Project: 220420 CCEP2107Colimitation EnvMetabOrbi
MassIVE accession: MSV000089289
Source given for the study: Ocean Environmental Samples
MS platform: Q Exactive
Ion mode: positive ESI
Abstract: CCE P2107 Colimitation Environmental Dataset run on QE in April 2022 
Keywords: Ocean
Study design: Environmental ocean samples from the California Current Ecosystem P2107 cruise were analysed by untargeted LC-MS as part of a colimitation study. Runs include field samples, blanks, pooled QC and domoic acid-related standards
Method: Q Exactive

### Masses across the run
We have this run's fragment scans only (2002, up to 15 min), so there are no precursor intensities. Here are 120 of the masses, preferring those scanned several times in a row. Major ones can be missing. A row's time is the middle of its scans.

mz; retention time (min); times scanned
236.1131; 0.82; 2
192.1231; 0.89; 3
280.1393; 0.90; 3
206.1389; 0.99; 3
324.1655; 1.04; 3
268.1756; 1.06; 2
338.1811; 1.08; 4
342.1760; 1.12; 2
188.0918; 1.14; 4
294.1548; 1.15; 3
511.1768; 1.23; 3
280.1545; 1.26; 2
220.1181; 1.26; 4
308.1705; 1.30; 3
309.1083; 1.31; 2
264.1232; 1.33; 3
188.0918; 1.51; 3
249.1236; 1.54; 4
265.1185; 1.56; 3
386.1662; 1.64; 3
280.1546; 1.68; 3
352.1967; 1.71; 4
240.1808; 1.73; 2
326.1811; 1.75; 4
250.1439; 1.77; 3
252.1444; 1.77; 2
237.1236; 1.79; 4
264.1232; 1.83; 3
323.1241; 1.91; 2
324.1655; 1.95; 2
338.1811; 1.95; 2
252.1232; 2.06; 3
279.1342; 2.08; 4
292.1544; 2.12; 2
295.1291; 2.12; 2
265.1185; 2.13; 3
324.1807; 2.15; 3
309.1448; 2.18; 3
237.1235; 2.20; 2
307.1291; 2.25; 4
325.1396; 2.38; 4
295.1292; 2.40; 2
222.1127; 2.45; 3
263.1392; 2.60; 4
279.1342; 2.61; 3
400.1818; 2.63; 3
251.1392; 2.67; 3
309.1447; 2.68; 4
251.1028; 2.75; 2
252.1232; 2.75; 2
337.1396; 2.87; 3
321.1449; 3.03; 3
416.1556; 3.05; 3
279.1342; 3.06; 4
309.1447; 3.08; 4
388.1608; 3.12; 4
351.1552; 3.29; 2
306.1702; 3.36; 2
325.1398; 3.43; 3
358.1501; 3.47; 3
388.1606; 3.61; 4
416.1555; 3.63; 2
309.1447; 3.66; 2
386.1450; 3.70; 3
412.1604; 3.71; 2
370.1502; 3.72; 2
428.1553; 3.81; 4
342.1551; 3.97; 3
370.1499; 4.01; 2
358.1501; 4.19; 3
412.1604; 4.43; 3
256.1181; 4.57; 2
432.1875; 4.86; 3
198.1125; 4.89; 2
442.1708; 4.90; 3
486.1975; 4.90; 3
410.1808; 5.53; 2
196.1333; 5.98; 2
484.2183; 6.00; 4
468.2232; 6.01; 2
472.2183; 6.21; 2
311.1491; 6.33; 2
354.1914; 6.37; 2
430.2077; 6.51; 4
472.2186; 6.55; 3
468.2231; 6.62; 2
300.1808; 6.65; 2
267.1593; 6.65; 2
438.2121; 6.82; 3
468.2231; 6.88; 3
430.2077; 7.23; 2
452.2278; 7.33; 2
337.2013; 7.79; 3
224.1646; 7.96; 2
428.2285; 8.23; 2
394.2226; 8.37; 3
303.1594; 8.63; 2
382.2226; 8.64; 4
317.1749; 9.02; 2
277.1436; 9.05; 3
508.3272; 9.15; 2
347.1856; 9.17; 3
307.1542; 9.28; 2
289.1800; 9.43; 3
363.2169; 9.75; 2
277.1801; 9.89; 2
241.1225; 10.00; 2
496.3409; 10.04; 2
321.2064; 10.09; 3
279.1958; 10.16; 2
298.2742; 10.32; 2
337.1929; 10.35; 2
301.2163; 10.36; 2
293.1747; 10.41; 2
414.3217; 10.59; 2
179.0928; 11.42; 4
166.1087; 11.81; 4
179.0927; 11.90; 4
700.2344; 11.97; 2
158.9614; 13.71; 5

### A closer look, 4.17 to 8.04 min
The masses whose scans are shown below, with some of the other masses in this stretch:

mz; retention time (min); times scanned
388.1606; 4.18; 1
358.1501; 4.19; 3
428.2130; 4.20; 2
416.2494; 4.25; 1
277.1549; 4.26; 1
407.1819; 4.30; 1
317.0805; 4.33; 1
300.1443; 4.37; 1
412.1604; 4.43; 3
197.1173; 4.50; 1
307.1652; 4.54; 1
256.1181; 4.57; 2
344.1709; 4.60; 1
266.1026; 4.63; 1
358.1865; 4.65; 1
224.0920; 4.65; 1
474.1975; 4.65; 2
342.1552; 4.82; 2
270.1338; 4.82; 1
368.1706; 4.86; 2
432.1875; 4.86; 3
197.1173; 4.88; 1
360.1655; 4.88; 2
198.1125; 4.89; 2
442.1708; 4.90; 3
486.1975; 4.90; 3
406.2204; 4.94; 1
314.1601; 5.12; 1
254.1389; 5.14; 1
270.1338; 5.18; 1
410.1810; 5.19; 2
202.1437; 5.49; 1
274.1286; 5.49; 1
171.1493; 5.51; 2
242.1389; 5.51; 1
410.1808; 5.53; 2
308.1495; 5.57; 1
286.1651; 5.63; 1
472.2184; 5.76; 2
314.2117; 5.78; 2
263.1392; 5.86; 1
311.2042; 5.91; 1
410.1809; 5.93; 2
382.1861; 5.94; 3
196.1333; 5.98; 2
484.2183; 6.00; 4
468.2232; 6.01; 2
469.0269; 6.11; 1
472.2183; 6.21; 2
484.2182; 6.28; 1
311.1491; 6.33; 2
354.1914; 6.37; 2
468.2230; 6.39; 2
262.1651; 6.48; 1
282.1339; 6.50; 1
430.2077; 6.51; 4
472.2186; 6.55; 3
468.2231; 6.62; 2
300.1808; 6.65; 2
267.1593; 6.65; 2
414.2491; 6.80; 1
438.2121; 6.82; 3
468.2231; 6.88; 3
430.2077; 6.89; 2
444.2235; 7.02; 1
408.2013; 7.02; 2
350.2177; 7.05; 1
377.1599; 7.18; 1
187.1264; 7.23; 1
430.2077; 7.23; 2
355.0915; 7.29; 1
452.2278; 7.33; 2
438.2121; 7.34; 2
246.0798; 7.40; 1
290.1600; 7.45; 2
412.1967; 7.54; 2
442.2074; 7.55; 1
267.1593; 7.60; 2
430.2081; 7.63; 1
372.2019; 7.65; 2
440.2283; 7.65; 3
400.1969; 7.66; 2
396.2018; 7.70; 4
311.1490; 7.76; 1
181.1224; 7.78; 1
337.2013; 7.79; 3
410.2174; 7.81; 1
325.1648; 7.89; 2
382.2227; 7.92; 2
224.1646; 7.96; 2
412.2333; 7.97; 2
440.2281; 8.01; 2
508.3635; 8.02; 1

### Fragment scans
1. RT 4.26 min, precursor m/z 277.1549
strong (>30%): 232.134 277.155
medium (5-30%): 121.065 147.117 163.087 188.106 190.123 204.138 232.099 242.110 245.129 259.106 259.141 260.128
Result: Composition C15H21N2O3+; not identified further.
Fragment ions:
m/z 277.155 C15H21N2O3+ (precursor)
m/z 260.128 C15H18NO3+
m/z 245.129 C14H17N2O2+
m/z 232.134 C14H18NO2+
m/z 204.138 C13H18NO+
m/z 190.123 C12H16NO+
m/z 188.106 C12H14NO+
m/z 163.087 C9H11N2O+
m/z 147.117 C11H15+
m/z 121.065 C8H9O+

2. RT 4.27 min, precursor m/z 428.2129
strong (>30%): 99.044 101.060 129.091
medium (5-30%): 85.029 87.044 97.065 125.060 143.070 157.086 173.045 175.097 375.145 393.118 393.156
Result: Ion C17H34NO11+, likely [M+NH4]+ of C17H30O11; structure open.
Fragment ions:
m/z 175.097 C8H15O4+
m/z 173.045 C7H9O5+
m/z 157.086 C8H13O3+
m/z 143.070 C7H11O3+
m/z 129.091 C7H13O2+
m/z 125.060 C7H9O2+
m/z 101.060 C5H9O2+
m/z 99.044 C5H7O2+
m/z 97.065 C6H9O+
m/z 87.044 C4H7O2+
m/z 85.029 C4H5O2+

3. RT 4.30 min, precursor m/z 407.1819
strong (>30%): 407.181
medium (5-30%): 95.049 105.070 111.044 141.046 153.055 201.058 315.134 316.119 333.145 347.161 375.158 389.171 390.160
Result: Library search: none. Formula candidates: C20H27N2O7+ 0.74. The first would be C20H26N2O7 as [M+H]+. Under C20H27N2O7+: fragment formulas: 389.171 C20H25N2O6+, 347.161 C18H23N2O5+, 333.145 C17H21N2O5+, 316.119 C17H18NO5+, 315.134 C17H19N2O4+, 153.055 C8H9O3+, 141.046 C9H5N2+, 111.044 C6H7O2+, 105.070 C8H9+, 95.049 C6H7O+. Precursor loses H2O to 389.171, C2H4O2 to 347.161, C3H9NO2 to 316.119.

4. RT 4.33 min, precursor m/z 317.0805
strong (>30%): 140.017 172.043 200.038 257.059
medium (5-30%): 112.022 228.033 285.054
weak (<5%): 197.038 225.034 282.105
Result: Ion C12H17N2O6S+, likely [M+H]+ of C12H16N2O6S; structure open. Class: Carboxylic acids and derivatives.
Ranked candidates for C12H16N2O6S [M+H]+:
COC(=O)CNC(=O)C1CSC2(C(=O)OC)CCC(=O)N12 (in silico): 0.11
other: 0.89
Fragment ions:
m/z 285.054 C11H13N2O5S+
m/z 257.059 C10H13N2O4S+
m/z 228.033 C9H10NO4S+
m/z 225.034 C9H9N2O3S+
m/z 200.038 C8H10NO3S+
m/z 197.038 C8H9N2O2S+
m/z 172.043 C7H10NO2S+
m/z 140.017 C6H6NOS+
m/z 112.022 C5H6NS+

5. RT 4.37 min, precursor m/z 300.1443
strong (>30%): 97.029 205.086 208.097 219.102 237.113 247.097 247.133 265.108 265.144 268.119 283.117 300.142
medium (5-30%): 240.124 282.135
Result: Composition C14H22NO6+; not identified further.
Fragment ions:
m/z 300.142 C14H22NO6+ (precursor)
m/z 283.117 C14H19O6+
m/z 282.135 C14H20NO5+
m/z 268.119 C13H18NO5+
m/z 265.108 C14H17O5+
m/z 247.097 C14H15O4+
m/z 240.124 C12H18NO4+
m/z 237.113 C13H17O4+
m/z 219.102 C13H15O3+
m/z 208.097 C11H14NO3+
m/z 205.086 C12H13O3+
m/z 97.029 C5H5O2+

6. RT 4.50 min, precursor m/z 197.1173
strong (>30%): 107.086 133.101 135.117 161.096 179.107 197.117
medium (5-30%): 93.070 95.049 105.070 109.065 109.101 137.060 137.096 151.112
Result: C11H16O3, seen as [M+H]+. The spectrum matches Loliolide, CC1(C)CC(O)CC2(C)OC(=O)C=C12 (MSI level 2). Regioisomers cannot be ruled out by MS2. Compound class: Benzofurans.
Fragment ions:
m/z 197.117 C11H17O3+ (precursor)
m/z 179.107 C11H15O2+
m/z 161.096 C11H13O+
m/z 151.112 C10H15O+
m/z 137.096 C9H13O+
m/z 137.060 C8H9O2+
m/z 135.117 C10H15+
m/z 133.101 C10H13+
m/z 109.101 C8H13+
m/z 109.065 C7H9O+
m/z 107.086 C8H11+
m/z 105.070 C8H9+
m/z 95.049 C6H7O+
m/z 93.070 C7H9+

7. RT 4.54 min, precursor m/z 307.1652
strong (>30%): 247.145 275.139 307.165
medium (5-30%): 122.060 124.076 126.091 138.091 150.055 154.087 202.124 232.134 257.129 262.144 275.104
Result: Composition C16H23N2O4+; not identified further.
Fragment ions:
m/z 307.165 C16H23N2O4+ (precursor)
m/z 275.139 C15H19N2O3+
m/z 262.144 C15H20NO3+
m/z 257.129 C15H17N2O2+
m/z 247.145 C14H19N2O2+
m/z 232.134 C14H18NO2+
m/z 202.124 C13H16NO+
m/z 154.087 C8H12NO2+
m/z 150.055 C8H8NO2+
m/z 138.091 C8H12NO+
m/z 126.091 C7H12NO+
m/z 124.076 C7H10NO+
m/z 122.060 C7H8NO+

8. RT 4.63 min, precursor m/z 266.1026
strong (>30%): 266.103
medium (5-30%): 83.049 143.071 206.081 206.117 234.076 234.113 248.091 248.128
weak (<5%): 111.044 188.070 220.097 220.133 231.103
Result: Composition C13H16NO5+; not identified further.
Fragment ions:
m/z 266.103 C13H16NO5+ (precursor)
m/z 248.091 C13H14NO4+
m/z 234.076 C12H12NO4+
m/z 220.097 C12H14NO3+
m/z 206.081 C11H12NO3+
m/z 188.070 C11H10NO2+
m/z 143.071 C7H11O3+
m/z 111.044 C6H7O2+
m/z 83.049 C5H7O+

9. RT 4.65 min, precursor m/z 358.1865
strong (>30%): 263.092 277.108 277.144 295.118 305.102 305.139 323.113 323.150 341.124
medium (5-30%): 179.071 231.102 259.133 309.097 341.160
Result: Ion C17H28NO7+, likely [M+NH4]+ of C17H24O7; structure open.
Fragment ions:
m/z 341.160 C17H25O7+
m/z 323.150 C17H23O6+
m/z 305.139 C17H21O5+
m/z 295.118 C15H19O6+
m/z 277.144 C16H21O4+
m/z 277.108 C15H17O5+
m/z 263.092 C14H15O5+
m/z 259.133 C16H19O3+
m/z 231.102 C14H15O3+
m/z 179.071 C10H11O3+

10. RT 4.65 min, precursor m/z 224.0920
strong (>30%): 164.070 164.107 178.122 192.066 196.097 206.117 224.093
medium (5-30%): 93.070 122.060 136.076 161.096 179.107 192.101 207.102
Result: Composition C11H14NO4+; not identified further.
Fragment ions:
m/z 224.093 C11H14NO4+ (precursor)
m/z 196.097 C10H14NO3+
m/z 192.066 C10H10NO3+
m/z 164.070 C9H10NO2+
m/z 136.076 C8H10NO+
m/z 122.060 C7H8NO+
m/z 93.070 C7H9+

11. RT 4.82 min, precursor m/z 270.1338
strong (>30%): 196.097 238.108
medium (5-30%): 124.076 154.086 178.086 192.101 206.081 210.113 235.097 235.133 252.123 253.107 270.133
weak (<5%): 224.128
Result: Composition C13H20NO5+; not identified further.
Fragment ions:
m/z 270.133 C13H20NO5+ (precursor)
m/z 253.107 C13H17O5+
m/z 252.123 C13H18NO4+
m/z 238.108 C12H16NO4+
m/z 235.097 C13H15O4+
m/z 224.128 C12H18NO3+
m/z 210.113 C11H16NO3+
m/z 206.081 C11H12NO3+
m/z 196.097 C10H14NO3+
m/z 178.086 C10H12NO2+
m/z 154.086 C8H12NO2+
m/z 124.076 C7H10NO+

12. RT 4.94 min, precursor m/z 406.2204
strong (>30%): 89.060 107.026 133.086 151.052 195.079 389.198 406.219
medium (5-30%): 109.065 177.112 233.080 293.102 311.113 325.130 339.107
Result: Ion C16H37ClNO8+, likely [M+NH4]+ of C16H33ClO8; structure open. Class: Organooxygen compounds.
Ranked candidates for C16H33ClO8 [M+NH4]+:
OCCOCCOCCOCCOCCOCCOCCOCCCl: 0.47
other: 0.53
Fragment ions:
m/z 406.219 C16H37ClNO8+ (precursor)
m/z 195.079 C8H16ClO3+
m/z 177.112 C8H17O4+
m/z 151.052 C6H12ClO2+
m/z 133.086 C6H13O3+
m/z 109.065 C7H9O+
m/z 107.026 C4H8ClO+
m/z 89.060 C4H9O2+

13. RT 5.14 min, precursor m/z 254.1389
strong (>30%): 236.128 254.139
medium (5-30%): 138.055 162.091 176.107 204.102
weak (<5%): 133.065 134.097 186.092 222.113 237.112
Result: Ion C13H20NO4+, likely [M+H]+ of C13H19NO4; structure open.
Fragment ions:
m/z 254.139 C13H20NO4+ (precursor)
m/z 236.128 C13H18NO3+
m/z 222.113 C12H16NO3+
m/z 204.102 C12H14NO2+
m/z 186.092 C12H12NO+
m/z 176.107 C11H14NO+
m/z 162.091 C10H12NO+
m/z 138.055 C7H8NO2+

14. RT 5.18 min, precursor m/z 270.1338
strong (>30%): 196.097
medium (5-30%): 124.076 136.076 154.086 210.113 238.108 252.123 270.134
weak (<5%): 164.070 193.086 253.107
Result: Composition C13H20NO5+; not identified further.
Fragment ions:
m/z 270.134 C13H20NO5+ (precursor)
m/z 253.107 C13H17O5+
m/z 252.123 C13H18NO4+
m/z 238.108 C12H16NO4+
m/z 210.113 C11H16NO3+
m/z 196.097 C10H14NO3+
m/z 154.086 C8H12NO2+
m/z 136.076 C8H10NO+
m/z 124.076 C7H10NO+

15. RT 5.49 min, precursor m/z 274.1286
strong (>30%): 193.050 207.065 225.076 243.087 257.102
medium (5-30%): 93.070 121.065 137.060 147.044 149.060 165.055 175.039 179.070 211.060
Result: Ion C12H20NO6+, likely [M+NH4]+ of C12H16O6; structure open.
Fragment ions:
m/z 257.102 C12H17O6+
m/z 243.087 C11H15O6+
m/z 225.076 C11H13O5+
m/z 211.060 C10H11O5+
m/z 207.065 C11H11O4+
m/z 193.050 C10H9O4+
m/z 179.070 C10H11O3+
m/z 175.039 C10H7O3+
m/z 165.055 C9H9O3+
m/z 149.060 C9H9O2+
m/z 147.044 C9H7O2+
m/z 137.060 C8H9O2+
m/z 121.065 C8H9O+
m/z 93.070 C7H9+

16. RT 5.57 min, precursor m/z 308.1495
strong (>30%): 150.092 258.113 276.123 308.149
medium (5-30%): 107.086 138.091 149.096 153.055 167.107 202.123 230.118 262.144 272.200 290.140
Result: Ion C16H22NO5+, likely [M+H]+ of C16H21NO5; structure open.
Fragment ions:
m/z 308.149 C16H22NO5+ (precursor)
m/z 290.140 C16H20NO4+
m/z 276.123 C15H18NO4+
m/z 262.144 C15H20NO3+
m/z 258.113 C15H16NO3+
m/z 230.118 C14H16NO2+
m/z 202.123 C13H16NO+
m/z 167.107 C10H15O2+
m/z 153.055 C8H9O3+
m/z 150.092 C9H12NO+
m/z 149.096 C10H13O+
m/z 138.091 C8H12NO+
m/z 107.086 C8H11+

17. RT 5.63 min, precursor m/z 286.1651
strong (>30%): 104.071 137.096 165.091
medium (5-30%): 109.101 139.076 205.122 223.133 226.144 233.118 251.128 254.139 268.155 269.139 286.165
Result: Composition C14H24NO5+; not identified further.
Fragment ions:
m/z 286.165 C14H24NO5+ (precursor)
m/z 269.139 C14H21O5+
m/z 268.155 C14H22NO4+
m/z 254.139 C13H20NO4+
m/z 251.128 C14H19O4+
m/z 233.118 C14H17O3+
m/z 226.144 C12H20NO3+
m/z 223.133 C13H19O3+
m/z 205.122 C13H17O2+
m/z 165.091 C10H13O2+
m/z 139.076 C8H11O2+
m/z 137.096 C9H13O+
m/z 109.101 C8H13+
m/z 104.071 C4H10NO2+

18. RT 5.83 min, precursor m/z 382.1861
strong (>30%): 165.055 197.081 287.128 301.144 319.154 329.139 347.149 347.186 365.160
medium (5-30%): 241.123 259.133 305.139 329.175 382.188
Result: Ion C19H28NO7+, likely [M+NH4]+ of C19H24O7; structure open.
Fragment ions:
m/z 382.188 C19H28NO7+ (precursor)
m/z 365.160 C19H25O7+
m/z 347.149 C19H23O6+
m/z 329.139 C19H21O5+
m/z 319.154 C18H23O5+
m/z 305.139 C17H21O5+
m/z 301.144 C18H21O4+
m/z 287.128 C17H19O4+
m/z 259.133 C16H19O3+
m/z 241.123 C16H17O2+
m/z 197.081 C10H13O4+
m/z 165.055 C9H9O3+

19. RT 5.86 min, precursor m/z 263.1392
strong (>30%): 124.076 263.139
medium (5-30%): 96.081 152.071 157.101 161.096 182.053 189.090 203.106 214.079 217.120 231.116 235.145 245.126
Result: Best ion formula, uncertain: C14H19N2O3+.
Fragment ions:
m/z 263.139 C14H19N2O3+ (precursor)
m/z 235.145 C13H19N2O2+
m/z 161.096 C11H13O+
m/z 157.101 C12H13+
m/z 152.071 C8H10NO2+
m/z 124.076 C7H10NO+
m/z 96.081 C6H10N+

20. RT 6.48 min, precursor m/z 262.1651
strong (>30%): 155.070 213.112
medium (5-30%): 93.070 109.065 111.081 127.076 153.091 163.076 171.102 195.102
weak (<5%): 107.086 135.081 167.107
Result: Ion C12H24NO5+, likely [M+NH4]+ of C12H20O5; structure open. Much of the strong signal is not assigned to this ion.

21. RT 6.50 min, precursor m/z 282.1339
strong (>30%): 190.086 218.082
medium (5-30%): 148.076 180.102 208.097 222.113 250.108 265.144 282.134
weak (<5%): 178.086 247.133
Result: Ion C14H20NO5+, likely [M+H]+ of C14H19NO5; structure open.
Fragment ions:
m/z 282.134 C14H20NO5+ (precursor)
m/z 250.108 C13H16NO4+
m/z 222.113 C12H16NO3+
m/z 218.082 C12H12NO3+
m/z 208.097 C11H14NO3+
m/z 190.086 C11H12NO2+
m/z 180.102 C10H14NO2+
m/z 148.076 C9H10NO+

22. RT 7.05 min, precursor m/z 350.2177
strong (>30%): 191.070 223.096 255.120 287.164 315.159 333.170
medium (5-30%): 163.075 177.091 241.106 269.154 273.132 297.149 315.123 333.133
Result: Best ion formula, uncertain: C16H32NO7+. Another ion of the same compound would help confirm this. Much of the strong signal is not assigned to this ion.

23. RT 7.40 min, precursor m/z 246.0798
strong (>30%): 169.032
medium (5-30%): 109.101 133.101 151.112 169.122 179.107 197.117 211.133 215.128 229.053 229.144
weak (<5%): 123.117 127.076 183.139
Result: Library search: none. Formula candidates: C10H16NO4S+ 0.52. Under C10H16NO4S+: fragments: 229.053 C10H13O4S+, 169.032 C8H9O2S+, 151.112 C10H15O+, 133.101 C10H13+, 109.101 C8H13+. Precursor loses NH3 to 229.053.

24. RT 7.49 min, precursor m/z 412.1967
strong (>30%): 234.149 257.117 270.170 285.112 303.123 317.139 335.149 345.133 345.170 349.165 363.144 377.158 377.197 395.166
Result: Composition C20H30NO8+; not identified further.
Fragment ions:
m/z 363.144 C19H23O7+
m/z 349.165 C19H25O6+
m/z 345.133 C19H21O6+
m/z 335.149 C18H23O6+
m/z 317.139 C18H21O5+
m/z 303.123 C17H19O5+
m/z 285.112 C17H17O4+
m/z 270.170 C14H24NO4+
m/z 234.149 C14H20NO2+

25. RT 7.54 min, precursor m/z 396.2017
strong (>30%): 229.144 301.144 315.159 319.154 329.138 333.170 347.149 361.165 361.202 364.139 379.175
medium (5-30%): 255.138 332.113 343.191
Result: Composition C20H30NO7+; not identified further.
Fragment ions:
m/z 379.175 C20H27O7+
m/z 361.165 C20H25O6+
m/z 347.149 C19H23O6+
m/z 333.170 C19H25O5+
m/z 329.138 C19H21O5+
m/z 319.154 C18H23O5+
m/z 315.159 C19H23O4+
m/z 301.144 C18H21O4+
m/z 255.138 C17H19O2+
m/z 229.144 C12H21O4+

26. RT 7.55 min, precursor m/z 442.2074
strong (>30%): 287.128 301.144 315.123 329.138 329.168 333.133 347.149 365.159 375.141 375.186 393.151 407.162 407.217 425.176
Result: Composition C21H32NO9+; not identified further. This scan alone may not settle the call.
Fragment ions:
m/z 365.159 C19H25O7+
m/z 347.149 C19H23O6+
m/z 333.133 C18H21O6+
m/z 315.123 C18H19O5+
m/z 301.144 C18H21O4+

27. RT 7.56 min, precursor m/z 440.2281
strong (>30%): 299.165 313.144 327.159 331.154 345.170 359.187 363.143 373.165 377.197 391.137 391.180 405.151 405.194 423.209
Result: Composition C22H34NO8+; not identified further.
Fragment ions:
m/z 377.197 C21H29O6+
m/z 373.165 C21H25O6+
m/z 359.187 C21H27O5+
m/z 345.170 C20H25O5+
m/z 331.154 C19H23O5+
m/z 327.159 C20H23O4+
m/z 313.144 C19H21O4+
m/z 299.165 C19H23O3+

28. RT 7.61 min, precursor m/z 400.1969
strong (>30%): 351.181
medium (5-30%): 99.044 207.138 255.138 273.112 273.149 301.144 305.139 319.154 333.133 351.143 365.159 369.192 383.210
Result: Ion C19H30NO8+, likely [M+NH4]+ of C19H26O8; structure open.
Fragment ions:
m/z 365.159 C19H25O7+
m/z 333.133 C18H21O6+
m/z 319.154 C18H23O5+
m/z 305.139 C17H21O5+
m/z 301.144 C18H21O4+
m/z 273.149 C17H21O3+
m/z 273.112 C16H17O4+
m/z 255.138 C17H19O2+
m/z 207.138 C13H19O2+
m/z 99.044 C5H7O2+

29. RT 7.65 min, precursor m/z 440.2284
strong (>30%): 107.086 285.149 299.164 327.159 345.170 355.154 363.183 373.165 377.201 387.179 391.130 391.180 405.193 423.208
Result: Composition C22H34NO8+; not identified further.
Fragment ions:
m/z 373.165 C21H25O6+
m/z 355.154 C21H23O5+
m/z 345.170 C20H25O5+
m/z 327.159 C20H23O4+
m/z 299.164 C19H23O3+
m/z 107.086 C8H11+

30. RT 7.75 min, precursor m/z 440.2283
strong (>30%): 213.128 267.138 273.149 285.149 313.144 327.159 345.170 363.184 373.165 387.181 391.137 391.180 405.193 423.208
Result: Ion C22H34NO8+, likely [M+NH4]+ of C22H30O8; structure open.

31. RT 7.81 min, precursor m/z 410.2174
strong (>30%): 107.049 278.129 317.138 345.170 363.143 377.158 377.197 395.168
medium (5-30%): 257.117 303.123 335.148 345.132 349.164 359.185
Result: Best ion formula, uncertain: C21H32NO7+. This scan alone may not settle the call.

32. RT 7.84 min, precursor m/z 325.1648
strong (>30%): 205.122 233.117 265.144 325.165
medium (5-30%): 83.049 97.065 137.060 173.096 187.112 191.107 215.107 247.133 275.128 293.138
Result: Ion C17H25O6+, likely [M+H]+ of C17H24O6; structure open.
Fragment ions:
m/z 325.165 C17H25O6+ (precursor)
m/z 293.138 C16H21O5+
m/z 275.128 C16H19O4+
m/z 265.144 C15H21O4+
m/z 247.133 C15H19O3+
m/z 233.117 C14H17O3+
m/z 215.107 C14H15O2+
m/z 205.122 C13H17O2+
m/z 191.107 C12H15O2+
m/z 187.112 C13H15O+
m/z 173.096 C12H13O+
m/z 137.060 C8H9O2+
m/z 97.065 C6H9O+
m/z 83.049 C5H7O+

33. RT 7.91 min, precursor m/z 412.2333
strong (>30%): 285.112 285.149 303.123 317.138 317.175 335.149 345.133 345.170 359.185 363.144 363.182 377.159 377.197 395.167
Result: Ion C21H34NO7+, likely [M+NH4]+ of C21H30O7; structure open.
Fragment ions:
m/z 377.197 C21H29O6+
m/z 363.182 C20H27O6+
m/z 359.185 C21H27O5+
m/z 345.170 C20H25O5+
m/z 335.149 C18H23O6+
m/z 317.175 C19H25O4+
m/z 317.138 C18H21O5+
m/z 285.149 C18H21O3+

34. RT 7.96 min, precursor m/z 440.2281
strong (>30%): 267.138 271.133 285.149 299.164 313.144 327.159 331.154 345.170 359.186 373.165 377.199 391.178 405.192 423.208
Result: Ion C22H34NO8+, likely [M+NH4]+ of C22H30O8; structure open.
Fragment ions:
m/z 405.192 C22H29O7+
m/z 373.165 C21H25O6+
m/z 359.186 C21H27O5+
m/z 345.170 C20H25O5+
m/z 331.154 C19H23O5+
m/z 327.159 C20H23O4+
m/z 313.144 C19H21O4+
m/z 299.164 C19H23O3+

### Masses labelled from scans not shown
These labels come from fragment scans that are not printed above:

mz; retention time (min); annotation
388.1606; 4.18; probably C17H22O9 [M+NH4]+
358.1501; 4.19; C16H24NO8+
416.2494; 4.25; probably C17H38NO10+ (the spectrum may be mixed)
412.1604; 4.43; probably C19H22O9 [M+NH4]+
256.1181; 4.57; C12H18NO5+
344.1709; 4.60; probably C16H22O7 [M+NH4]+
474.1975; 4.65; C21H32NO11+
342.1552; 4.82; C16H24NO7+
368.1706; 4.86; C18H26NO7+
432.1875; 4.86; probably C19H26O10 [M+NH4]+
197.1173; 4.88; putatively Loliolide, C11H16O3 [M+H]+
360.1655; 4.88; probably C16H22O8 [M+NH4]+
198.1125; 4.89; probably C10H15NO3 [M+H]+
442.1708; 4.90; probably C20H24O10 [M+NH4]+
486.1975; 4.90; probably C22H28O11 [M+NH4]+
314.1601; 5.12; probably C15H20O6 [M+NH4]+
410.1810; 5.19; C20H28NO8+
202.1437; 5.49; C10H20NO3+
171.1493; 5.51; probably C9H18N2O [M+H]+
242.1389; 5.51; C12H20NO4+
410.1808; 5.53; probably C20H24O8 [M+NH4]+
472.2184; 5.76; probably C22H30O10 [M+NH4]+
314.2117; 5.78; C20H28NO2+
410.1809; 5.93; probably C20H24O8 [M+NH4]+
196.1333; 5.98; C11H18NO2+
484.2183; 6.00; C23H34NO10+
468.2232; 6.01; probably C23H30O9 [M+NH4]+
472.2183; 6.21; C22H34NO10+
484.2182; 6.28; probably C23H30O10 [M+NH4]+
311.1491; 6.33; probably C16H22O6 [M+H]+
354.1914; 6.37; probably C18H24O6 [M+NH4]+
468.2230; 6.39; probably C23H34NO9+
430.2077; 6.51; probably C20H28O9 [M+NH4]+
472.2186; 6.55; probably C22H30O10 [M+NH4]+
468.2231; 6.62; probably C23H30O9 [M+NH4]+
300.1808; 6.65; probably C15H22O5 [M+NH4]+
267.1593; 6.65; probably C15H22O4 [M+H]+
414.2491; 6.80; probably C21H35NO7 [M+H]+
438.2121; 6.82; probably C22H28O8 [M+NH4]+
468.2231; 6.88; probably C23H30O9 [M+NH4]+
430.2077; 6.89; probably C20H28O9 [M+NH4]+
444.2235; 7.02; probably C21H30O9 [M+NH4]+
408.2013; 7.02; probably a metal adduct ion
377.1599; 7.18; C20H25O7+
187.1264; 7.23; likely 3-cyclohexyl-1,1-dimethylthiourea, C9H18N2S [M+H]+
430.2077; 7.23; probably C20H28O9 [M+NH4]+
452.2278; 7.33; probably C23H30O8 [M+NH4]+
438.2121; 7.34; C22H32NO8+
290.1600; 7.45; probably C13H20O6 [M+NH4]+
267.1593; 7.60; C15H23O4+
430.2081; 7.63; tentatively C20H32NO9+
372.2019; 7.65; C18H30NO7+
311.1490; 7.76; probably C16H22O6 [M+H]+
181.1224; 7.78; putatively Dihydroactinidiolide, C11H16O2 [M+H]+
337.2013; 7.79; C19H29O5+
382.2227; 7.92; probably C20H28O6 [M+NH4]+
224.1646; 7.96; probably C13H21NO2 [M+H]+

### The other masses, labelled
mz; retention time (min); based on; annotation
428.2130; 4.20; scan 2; probably C17H30O11 [M+NH4]+
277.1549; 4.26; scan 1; C15H21N2O3+
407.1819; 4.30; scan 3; unknown
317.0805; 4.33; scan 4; probably C12H16N2O6S [M+H]+
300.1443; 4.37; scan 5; C14H22NO6+
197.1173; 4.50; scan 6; putatively Loliolide, C11H16O3 [M+H]+
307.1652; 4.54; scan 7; C16H23N2O4+
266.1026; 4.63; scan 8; C13H16NO5+
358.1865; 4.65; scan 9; probably C17H24O7 [M+NH4]+
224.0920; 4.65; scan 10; C11H14NO4+
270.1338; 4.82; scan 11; C13H20NO5+
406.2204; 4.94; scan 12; probably C16H33ClO8 [M+NH4]+
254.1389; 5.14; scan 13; probably C13H19NO4 [M+H]+
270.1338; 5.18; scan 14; C13H20NO5+
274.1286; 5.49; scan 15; probably C12H16O6 [M+NH4]+
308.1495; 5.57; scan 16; probably C16H21NO5 [M+H]+
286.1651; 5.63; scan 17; C14H24NO5+
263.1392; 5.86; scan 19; tentatively C14H19N2O3+
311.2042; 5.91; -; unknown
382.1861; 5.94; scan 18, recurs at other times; probably C19H24O7 [M+NH4]+ (perhaps background, or a peak's tail)
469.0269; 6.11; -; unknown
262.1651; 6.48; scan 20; probably C12H20O5 [M+NH4]+ (the spectrum may be mixed)
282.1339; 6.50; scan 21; probably C14H19NO5 [M+H]+
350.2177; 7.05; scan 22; tentatively C16H32NO7+ (the spectrum may be mixed)
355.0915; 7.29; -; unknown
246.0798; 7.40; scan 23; unknown
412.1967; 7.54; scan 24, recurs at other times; C20H30NO8+ (perhaps background, or a peak's tail)
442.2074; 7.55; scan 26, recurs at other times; probably C21H32NO9+ (perhaps background, or a peak's tail)
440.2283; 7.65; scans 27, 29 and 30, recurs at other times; probably C22H30O8 [M+NH4]+ (perhaps background, or a peak's tail)
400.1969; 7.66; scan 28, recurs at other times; probably C19H26O8 [M+NH4]+ (perhaps background, or a peak's tail)
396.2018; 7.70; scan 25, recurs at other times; C20H30NO7+ (perhaps background, or a peak's tail)
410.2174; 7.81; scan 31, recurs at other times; tentatively C21H32NO7+ (perhaps background, or a peak's tail)
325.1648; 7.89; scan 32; probably C17H24O6 [M+H]+
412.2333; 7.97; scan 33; probably C21H30O7 [M+NH4]+
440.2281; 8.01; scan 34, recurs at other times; probably C22H30O8 [M+NH4]+ (perhaps background, or a peak's tail)
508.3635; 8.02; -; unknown